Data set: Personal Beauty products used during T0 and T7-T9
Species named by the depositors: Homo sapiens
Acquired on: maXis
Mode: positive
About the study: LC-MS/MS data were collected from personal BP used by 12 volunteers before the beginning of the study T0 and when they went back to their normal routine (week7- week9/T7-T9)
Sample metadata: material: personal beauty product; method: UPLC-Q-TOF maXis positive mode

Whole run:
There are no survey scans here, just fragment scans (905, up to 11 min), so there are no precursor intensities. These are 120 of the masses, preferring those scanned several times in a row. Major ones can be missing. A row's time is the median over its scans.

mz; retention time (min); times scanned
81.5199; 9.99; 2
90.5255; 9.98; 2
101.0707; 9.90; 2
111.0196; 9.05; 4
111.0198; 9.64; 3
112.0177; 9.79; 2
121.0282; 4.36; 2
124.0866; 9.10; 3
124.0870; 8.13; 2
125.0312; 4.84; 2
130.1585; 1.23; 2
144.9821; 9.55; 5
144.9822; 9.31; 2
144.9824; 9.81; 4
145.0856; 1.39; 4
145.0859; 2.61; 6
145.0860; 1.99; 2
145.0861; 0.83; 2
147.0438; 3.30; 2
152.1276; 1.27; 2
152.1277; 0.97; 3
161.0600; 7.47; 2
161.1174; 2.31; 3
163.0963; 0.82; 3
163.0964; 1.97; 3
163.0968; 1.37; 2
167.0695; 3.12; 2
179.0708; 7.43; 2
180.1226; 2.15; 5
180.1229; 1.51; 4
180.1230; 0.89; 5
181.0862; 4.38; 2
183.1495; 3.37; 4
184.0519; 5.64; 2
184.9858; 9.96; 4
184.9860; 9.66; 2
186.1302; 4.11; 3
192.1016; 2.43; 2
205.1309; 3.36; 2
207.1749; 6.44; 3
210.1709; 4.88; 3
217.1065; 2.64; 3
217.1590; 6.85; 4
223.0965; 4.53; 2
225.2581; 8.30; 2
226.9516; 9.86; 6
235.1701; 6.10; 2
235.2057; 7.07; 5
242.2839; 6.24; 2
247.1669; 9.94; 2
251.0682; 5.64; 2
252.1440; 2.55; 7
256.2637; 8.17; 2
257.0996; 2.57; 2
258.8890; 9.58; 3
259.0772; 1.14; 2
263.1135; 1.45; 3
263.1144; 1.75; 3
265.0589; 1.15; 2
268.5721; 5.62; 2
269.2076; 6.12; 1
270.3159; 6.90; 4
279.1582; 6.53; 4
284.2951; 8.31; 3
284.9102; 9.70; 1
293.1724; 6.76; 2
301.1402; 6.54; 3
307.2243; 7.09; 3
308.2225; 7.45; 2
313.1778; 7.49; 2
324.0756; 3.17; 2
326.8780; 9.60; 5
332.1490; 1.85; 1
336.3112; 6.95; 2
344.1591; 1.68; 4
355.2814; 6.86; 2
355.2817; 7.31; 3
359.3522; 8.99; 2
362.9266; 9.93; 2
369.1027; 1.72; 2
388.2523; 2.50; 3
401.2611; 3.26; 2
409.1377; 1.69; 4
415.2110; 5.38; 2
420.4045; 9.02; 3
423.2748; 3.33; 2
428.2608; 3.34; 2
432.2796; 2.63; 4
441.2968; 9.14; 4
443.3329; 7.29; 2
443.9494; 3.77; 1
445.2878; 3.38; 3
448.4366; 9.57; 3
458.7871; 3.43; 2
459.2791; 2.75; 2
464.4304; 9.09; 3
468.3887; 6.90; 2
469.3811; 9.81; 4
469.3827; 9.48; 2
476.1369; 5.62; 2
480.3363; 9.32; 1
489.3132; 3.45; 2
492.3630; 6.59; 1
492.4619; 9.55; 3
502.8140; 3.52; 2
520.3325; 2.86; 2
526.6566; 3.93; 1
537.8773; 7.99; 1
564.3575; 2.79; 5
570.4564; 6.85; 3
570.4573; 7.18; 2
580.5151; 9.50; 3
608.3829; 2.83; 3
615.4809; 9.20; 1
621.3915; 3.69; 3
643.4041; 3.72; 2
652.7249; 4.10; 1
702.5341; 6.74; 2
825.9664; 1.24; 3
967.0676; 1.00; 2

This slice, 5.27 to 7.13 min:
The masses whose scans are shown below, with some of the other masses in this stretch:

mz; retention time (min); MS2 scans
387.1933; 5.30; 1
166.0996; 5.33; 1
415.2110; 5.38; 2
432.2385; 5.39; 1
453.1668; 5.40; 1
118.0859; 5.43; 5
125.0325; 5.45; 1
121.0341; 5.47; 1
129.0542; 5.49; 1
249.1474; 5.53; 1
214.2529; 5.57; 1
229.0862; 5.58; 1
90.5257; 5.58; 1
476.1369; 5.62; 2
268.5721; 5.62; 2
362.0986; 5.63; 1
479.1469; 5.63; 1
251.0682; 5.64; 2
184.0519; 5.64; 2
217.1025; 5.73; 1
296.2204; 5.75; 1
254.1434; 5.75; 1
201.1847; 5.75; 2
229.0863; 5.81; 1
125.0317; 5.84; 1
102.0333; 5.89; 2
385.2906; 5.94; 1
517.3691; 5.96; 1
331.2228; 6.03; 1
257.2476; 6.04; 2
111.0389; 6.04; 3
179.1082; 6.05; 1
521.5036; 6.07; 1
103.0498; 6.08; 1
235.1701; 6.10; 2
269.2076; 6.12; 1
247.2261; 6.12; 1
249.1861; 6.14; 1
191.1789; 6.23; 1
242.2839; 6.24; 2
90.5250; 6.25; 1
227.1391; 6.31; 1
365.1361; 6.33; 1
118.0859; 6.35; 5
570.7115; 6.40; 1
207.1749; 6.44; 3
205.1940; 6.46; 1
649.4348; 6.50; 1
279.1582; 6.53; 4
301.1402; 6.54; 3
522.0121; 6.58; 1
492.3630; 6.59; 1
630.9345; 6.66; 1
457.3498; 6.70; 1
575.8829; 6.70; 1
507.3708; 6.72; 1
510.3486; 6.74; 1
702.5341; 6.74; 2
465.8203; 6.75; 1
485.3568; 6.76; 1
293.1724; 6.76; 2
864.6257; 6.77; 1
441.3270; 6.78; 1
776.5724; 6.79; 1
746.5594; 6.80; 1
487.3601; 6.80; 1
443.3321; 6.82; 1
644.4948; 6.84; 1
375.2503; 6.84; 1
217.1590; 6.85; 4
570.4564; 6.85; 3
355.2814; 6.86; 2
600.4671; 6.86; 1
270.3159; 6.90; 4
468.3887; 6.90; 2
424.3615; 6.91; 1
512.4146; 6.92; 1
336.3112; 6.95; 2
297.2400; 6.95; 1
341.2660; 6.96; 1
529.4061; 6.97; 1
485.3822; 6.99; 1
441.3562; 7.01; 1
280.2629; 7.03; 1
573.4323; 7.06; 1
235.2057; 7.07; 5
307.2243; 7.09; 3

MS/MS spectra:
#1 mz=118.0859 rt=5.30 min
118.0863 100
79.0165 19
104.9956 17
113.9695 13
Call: Ion formula probably C5H12NO2+. This scan alone may not settle the call.

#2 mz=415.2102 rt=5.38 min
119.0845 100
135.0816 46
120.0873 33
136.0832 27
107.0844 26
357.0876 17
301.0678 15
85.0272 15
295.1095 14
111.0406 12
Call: Likely formula C22H32O6 ([M+Na]+, ion C22H32NaO6+). Confidence 0.83.
Possible structures for C22H32O6 [M+Na]+ (probability):
CC(=O)OCC(=CC(=O)O)CCC1C(C=O)=CC(O)C2C(C)(C)CCCC12C: 0.43
not listed: 0.57
Annotated peaks:
301.0678 = C14H14NaO6+
135.0816 = C9H11O+
119.0845 = C9H11+
111.0406 = C4H8NaO2+

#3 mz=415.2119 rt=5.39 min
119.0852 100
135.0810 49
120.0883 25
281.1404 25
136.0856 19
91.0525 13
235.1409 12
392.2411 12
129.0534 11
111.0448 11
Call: Ion formula probably C22H32NaO6+. Confidence 0.59.
Annotated peaks:
281.1404 = C15H21O5+
135.0810 = C9H11O+
119.0852 = C9H11+
111.0448 = C6H7O2+

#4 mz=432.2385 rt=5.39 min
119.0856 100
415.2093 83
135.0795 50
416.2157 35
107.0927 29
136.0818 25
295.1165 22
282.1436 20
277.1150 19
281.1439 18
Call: Composition C24H34NO6+; not identified further. This scan alone may not settle the call. Confidence 0.94.
Annotated peaks:
415.2093 = C24H31O6+ (loss of NH3)
295.1165 = C15H19O6+
135.0795 = C9H11O+
119.0856 = C9H11+

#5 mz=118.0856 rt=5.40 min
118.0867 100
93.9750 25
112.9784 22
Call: Ion formula probably C5H12NO2+. This scan alone may not settle the call.

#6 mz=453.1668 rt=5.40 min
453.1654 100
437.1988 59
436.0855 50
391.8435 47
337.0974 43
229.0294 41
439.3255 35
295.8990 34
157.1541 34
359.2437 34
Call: Ion formula probably C24H30KO6+. Another ion of the same compound would help confirm this. Much of the strong signal is not assigned to this ion.

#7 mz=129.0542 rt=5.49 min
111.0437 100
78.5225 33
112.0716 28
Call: Likely formula C6H8O3 ([M+H]+, ion C6H9O3+). This scan alone may not settle the call. Confidence 0.82.
Annotated peaks:
111.0437 = C6H7O2+ (loss of H2O)

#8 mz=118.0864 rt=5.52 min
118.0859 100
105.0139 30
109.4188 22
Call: Ion formula probably C5H12NO2+. This scan alone may not settle the call.

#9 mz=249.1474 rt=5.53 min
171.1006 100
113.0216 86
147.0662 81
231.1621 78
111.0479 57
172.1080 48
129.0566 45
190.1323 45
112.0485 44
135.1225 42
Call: Precursor loses C6H6 to 171.1006.

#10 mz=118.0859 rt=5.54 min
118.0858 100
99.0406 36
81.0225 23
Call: Ion formula probably C5H12NO2+. This scan alone may not settle the call.

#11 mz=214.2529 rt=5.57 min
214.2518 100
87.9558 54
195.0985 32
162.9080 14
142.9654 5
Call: Ion formula probably C14H32N+.

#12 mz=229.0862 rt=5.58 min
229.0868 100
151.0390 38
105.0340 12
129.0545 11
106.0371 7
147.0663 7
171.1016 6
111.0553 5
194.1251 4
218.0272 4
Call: Likely formula C14H12O3 ([M+H]+, ion C14H13O3+). Confidence 0.85. Class: Benzene and substituted derivatives.
Possible structures for C14H12O3 [M+H]+ (probability):
oxybenzone, COc1ccc(C(=O)c2ccccc2)c(O)c1: 0.44
(2-hydroxy-5-methoxyphenyl)-phenylmethanone, COc1ccc(O)c(C(=O)c2ccccc2)c1: 0.04
not listed: 0.52
Annotated peaks:
229.0868 = C14H13O3+ precursor
151.0390 = C8H7O3+ (loss of C6H6)
129.0545 = C6H9O3+
105.0340 = C7H5O+

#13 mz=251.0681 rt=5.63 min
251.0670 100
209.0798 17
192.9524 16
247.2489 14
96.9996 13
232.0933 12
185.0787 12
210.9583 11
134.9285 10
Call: Comes out with scan 12, and together they fit one molecule, C14H12O3, as [M+H]+ there and [M+Na]+ here. So this ion is probably C14H12NaO3+.

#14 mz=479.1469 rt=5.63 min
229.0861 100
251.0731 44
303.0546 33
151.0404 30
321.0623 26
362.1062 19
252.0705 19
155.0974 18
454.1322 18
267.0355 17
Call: Elutes with scan 12, and the two masses fit one molecule, C14H12O3, as [M+H]+ there and [2M+Na]+ here. The ion is then C28H24NaO6+.

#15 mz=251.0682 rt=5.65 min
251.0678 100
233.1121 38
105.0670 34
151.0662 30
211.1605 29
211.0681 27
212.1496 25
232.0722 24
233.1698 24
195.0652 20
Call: Elutes with scan 12, and together they fit one molecule, C14H12O3, as [M+H]+ there and [M+Na]+ here. That would make the ion C14H12NaO3+.

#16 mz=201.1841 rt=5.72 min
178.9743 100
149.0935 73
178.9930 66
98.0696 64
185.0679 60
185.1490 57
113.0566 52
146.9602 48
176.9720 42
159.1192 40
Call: Ion formula probably C12H25O2+. This scan alone may not settle the call. Much of the strong signal is not assigned to this ion.

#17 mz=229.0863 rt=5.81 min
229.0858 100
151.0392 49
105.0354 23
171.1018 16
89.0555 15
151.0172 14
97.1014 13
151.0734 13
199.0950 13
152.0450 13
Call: Likely formula C14H12O3 ([M+H]+, ion C14H13O3+).

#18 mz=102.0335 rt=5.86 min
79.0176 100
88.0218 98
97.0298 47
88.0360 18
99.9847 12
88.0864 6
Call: Not annotated.

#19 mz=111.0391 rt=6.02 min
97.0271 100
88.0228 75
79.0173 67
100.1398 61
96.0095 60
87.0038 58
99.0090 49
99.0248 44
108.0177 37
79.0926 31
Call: Unassigned.

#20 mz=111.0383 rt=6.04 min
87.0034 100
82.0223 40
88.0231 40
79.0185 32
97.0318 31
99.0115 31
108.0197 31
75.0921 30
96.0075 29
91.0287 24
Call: Unassigned.

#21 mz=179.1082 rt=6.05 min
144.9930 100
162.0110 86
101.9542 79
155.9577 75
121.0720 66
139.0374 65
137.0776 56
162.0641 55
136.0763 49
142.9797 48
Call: Ion formula probably C11H15O2+. Possibly formed in the source. Much of the strong signal is not assigned to this ion.

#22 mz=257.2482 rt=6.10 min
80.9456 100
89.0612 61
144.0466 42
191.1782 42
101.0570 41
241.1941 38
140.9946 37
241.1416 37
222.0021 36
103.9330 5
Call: Ion formula probably C16H33O2+. Much of the strong signal is not assigned to this ion.

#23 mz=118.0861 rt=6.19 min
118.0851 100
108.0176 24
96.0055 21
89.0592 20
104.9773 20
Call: Ion formula probably C5H12NO2+.

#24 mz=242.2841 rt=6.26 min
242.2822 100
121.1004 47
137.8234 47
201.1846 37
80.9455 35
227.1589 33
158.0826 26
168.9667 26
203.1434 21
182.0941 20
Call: Ion formula probably C16H36N+. Much of the strong signal is not assigned to this ion.

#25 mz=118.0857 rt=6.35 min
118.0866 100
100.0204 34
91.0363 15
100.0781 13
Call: Composition C5H12NO2+; not identified further. This scan alone may not settle the call.

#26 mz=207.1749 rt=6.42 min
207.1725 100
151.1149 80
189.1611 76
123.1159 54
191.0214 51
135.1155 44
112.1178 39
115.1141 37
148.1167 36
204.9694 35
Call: Ion formula probably C14H23O+.

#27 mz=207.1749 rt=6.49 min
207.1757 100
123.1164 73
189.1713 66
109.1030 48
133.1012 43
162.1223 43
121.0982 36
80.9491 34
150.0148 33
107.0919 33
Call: Likely formula C14H22O ([M+H]+, ion C14H23O+). Much of the strong signal is not assigned to this ion.

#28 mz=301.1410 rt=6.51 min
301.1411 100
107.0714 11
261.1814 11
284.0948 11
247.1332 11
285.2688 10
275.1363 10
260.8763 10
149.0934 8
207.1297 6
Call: Ion formula probably C16H22NaO4+.

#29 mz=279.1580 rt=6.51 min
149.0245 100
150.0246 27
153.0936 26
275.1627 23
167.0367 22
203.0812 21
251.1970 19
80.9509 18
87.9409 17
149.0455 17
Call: Likely formula C16H22O4 ([M+H]+, ion C16H23O4+). Much of the strong signal is not assigned to this ion.

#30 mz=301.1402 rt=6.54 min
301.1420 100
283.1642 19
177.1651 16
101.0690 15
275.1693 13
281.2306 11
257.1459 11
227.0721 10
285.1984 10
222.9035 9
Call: Appears at about the same time as scan 29, and together they fit one molecule, C16H22O4, as [M+H]+ there and [M+Na]+ here. That would make the ion C16H22NaO4+.

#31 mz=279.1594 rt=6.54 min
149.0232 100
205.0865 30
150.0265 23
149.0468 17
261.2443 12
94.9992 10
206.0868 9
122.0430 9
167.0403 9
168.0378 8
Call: Likely formula C16H22O4 ([M+H]+, ion C16H23O4+). Confidence 0.89. Class: Benzene and substituted derivatives. This scan alone may not settle the call.
Possible structures for C16H22O4 [M+H]+ (probability):
Dibutyl phthalate, CCCCOC(=O)c1ccccc1C(=O)OCCCC: 0.41
Dibutyl terephthalate, CCCCOC(=O)c1ccc(C(=O)OCCCC)cc1: 0.03
not listed: 0.56
Annotated peaks:
205.0865 = C12H13O3+ (loss of C4H10O)
149.0232 = C8H5O3+

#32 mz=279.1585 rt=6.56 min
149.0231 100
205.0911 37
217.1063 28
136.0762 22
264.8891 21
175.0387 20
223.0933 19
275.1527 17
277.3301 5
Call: [M+H]+ of C16H22O4; a weak lead is Dibutyl phthalate, CCCCOC(=O)c1ccccc1C(=O)OCCCC or something close to it.

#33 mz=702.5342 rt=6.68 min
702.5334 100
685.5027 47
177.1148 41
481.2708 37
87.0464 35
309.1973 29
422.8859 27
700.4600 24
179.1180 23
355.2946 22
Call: Ion formula probably C35H76NO12+. The call may need more than this one scan. Much of the strong signal is not assigned to this ion.

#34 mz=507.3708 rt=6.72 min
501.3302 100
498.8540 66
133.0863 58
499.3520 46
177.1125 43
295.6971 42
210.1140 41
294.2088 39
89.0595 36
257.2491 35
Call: By mass alone: 89.0595 C4H9O2+. Commonly read as 89.0595 (polyethylene glycol unit), though other structures fit.

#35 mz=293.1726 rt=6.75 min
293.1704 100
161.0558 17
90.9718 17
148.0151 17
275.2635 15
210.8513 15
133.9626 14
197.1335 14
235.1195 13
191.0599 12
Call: Ion formula probably C15H26NaO4+. Another ion of the same compound would help confirm this.

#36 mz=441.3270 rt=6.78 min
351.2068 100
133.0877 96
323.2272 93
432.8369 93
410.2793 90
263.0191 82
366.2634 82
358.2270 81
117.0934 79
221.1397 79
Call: Not annotated.

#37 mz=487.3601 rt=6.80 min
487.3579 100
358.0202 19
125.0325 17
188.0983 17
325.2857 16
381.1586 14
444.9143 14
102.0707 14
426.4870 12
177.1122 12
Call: Ion formula probably C25H52NaO7+. Another ion of the same compound would help confirm this. Much of the strong signal is not assigned to this ion.

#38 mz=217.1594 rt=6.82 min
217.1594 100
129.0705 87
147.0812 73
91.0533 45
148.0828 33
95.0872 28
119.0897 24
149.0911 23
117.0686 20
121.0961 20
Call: Likely formula C15H20O ([M+H]+, ion C15H21O+).

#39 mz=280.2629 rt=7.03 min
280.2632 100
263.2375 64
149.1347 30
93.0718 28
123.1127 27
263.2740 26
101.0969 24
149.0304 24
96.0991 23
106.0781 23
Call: A weak lead: FA 18:2 amide, C18H33NO, [M+H]+. Much of the strong signal is not assigned to this ion.

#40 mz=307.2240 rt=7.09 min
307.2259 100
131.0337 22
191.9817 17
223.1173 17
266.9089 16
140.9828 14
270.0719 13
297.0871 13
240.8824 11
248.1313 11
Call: Ion formula probably C17H32NaO3+. Another ion of the same compound would help confirm this. Much of the strong signal is not assigned to this ion.

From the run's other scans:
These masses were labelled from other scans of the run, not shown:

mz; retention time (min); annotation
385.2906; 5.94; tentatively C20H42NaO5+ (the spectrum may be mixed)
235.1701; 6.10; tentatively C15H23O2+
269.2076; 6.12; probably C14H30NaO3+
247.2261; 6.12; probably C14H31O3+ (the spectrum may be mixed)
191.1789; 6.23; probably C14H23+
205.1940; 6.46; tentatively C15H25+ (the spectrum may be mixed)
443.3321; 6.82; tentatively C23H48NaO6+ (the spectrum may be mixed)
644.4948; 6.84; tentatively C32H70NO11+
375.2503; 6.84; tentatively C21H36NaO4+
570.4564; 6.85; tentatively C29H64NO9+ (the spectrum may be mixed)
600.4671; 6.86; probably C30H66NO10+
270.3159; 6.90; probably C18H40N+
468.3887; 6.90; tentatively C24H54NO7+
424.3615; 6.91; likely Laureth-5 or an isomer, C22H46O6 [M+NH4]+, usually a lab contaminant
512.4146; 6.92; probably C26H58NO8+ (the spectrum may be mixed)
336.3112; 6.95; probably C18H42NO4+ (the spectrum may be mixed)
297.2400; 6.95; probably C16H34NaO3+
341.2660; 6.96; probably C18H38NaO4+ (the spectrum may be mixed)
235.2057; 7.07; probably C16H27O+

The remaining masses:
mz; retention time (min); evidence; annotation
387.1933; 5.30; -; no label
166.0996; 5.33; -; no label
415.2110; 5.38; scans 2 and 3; probably C22H32O6 [M+Na]+
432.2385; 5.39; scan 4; probably C24H34NO6+
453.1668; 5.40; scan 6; tentatively C24H30KO6+ (the spectrum may be mixed)
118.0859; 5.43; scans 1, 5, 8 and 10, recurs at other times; tentatively C5H12NO2+ (perhaps background, or a peak's tail)
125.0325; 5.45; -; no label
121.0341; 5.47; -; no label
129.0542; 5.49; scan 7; probably C6H8O3 [M+H]+
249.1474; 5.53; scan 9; no label
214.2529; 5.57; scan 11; tentatively C14H32N+
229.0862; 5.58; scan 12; probably C14H12O3 [M+H]+
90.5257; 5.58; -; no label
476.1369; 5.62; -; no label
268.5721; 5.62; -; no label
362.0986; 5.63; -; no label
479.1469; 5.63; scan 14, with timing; probably [2M+Na]+ of the molecule that gives 229.0862 (C14H12O3)
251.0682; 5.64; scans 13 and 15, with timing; probably [M+Na]+ of the molecule that gives 229.0862 (C14H12O3)
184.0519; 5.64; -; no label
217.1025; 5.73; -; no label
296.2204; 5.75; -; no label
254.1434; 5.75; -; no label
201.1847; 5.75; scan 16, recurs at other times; tentatively C12H25O2+ (the spectrum may be mixed) (perhaps background, or a peak's tail)
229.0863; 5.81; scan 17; probably C14H12O3 [M+H]+
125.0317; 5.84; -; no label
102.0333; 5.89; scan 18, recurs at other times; no label (perhaps background, or a peak's tail)
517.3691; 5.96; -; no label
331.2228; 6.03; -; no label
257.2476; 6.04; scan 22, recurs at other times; tentatively C16H33O2+ (the spectrum may be mixed) (perhaps background, or a peak's tail)
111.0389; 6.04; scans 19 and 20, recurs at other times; no label (perhaps background, or a peak's tail)
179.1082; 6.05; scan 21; tentatively C11H15O2+ (the spectrum may be mixed)
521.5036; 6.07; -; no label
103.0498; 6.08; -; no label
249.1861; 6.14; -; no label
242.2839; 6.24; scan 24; tentatively C16H36N+ (the spectrum may be mixed)
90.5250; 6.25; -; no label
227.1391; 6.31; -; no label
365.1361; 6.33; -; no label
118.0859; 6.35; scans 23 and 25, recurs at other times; tentatively C5H12NO2+ (perhaps background, or a peak's tail)
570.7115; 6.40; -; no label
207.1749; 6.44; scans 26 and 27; probably C14H22O [M+H]+ (the spectrum may be mixed)
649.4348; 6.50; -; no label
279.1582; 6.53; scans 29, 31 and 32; tentatively Dibutyl phthalate or an isomer, C16H22O4 [M+H]+, usually a lab contaminant
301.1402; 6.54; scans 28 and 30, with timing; probably [M+Na]+ of the molecule that gives 279.1582 (tentatively Dibutyl phthalate or an isomer), usually a lab contaminant
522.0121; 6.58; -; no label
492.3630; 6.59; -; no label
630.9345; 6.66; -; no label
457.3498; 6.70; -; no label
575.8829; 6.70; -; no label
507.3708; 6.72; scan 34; no label
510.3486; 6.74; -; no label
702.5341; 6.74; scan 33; tentatively C35H76NO12+ (the spectrum may be mixed)
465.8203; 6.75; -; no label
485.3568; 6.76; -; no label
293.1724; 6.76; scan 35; tentatively C15H26NaO4+
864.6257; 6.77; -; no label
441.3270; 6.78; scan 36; no label
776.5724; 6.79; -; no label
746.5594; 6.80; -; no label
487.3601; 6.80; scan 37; tentatively C25H52NaO7+ (the spectrum may be mixed)
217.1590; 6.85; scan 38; probably C15H20O [M+H]+
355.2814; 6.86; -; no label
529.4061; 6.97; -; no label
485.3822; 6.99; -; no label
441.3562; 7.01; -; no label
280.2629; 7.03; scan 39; tentatively FA 18:2 amide, C18H33NO [M+H]+ (the spectrum may be mixed)
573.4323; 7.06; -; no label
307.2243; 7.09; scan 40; tentatively C17H32NaO3+ (the spectrum may be mixed)

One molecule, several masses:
- At 5.58 min, 3 masses probably come from one molecule, C14H12O3: 229.0862 [M+H]+, 251.0682 [M+Na]+ and 479.1469 [2M+Na]+.
- At 6.53 min, 2 masses probably come from one molecule, tentatively Dibutyl phthalate or an isomer (C16H22O4), usually a lab contaminant: 279.1582 [M+H]+ and 301.1402 [M+Na]+.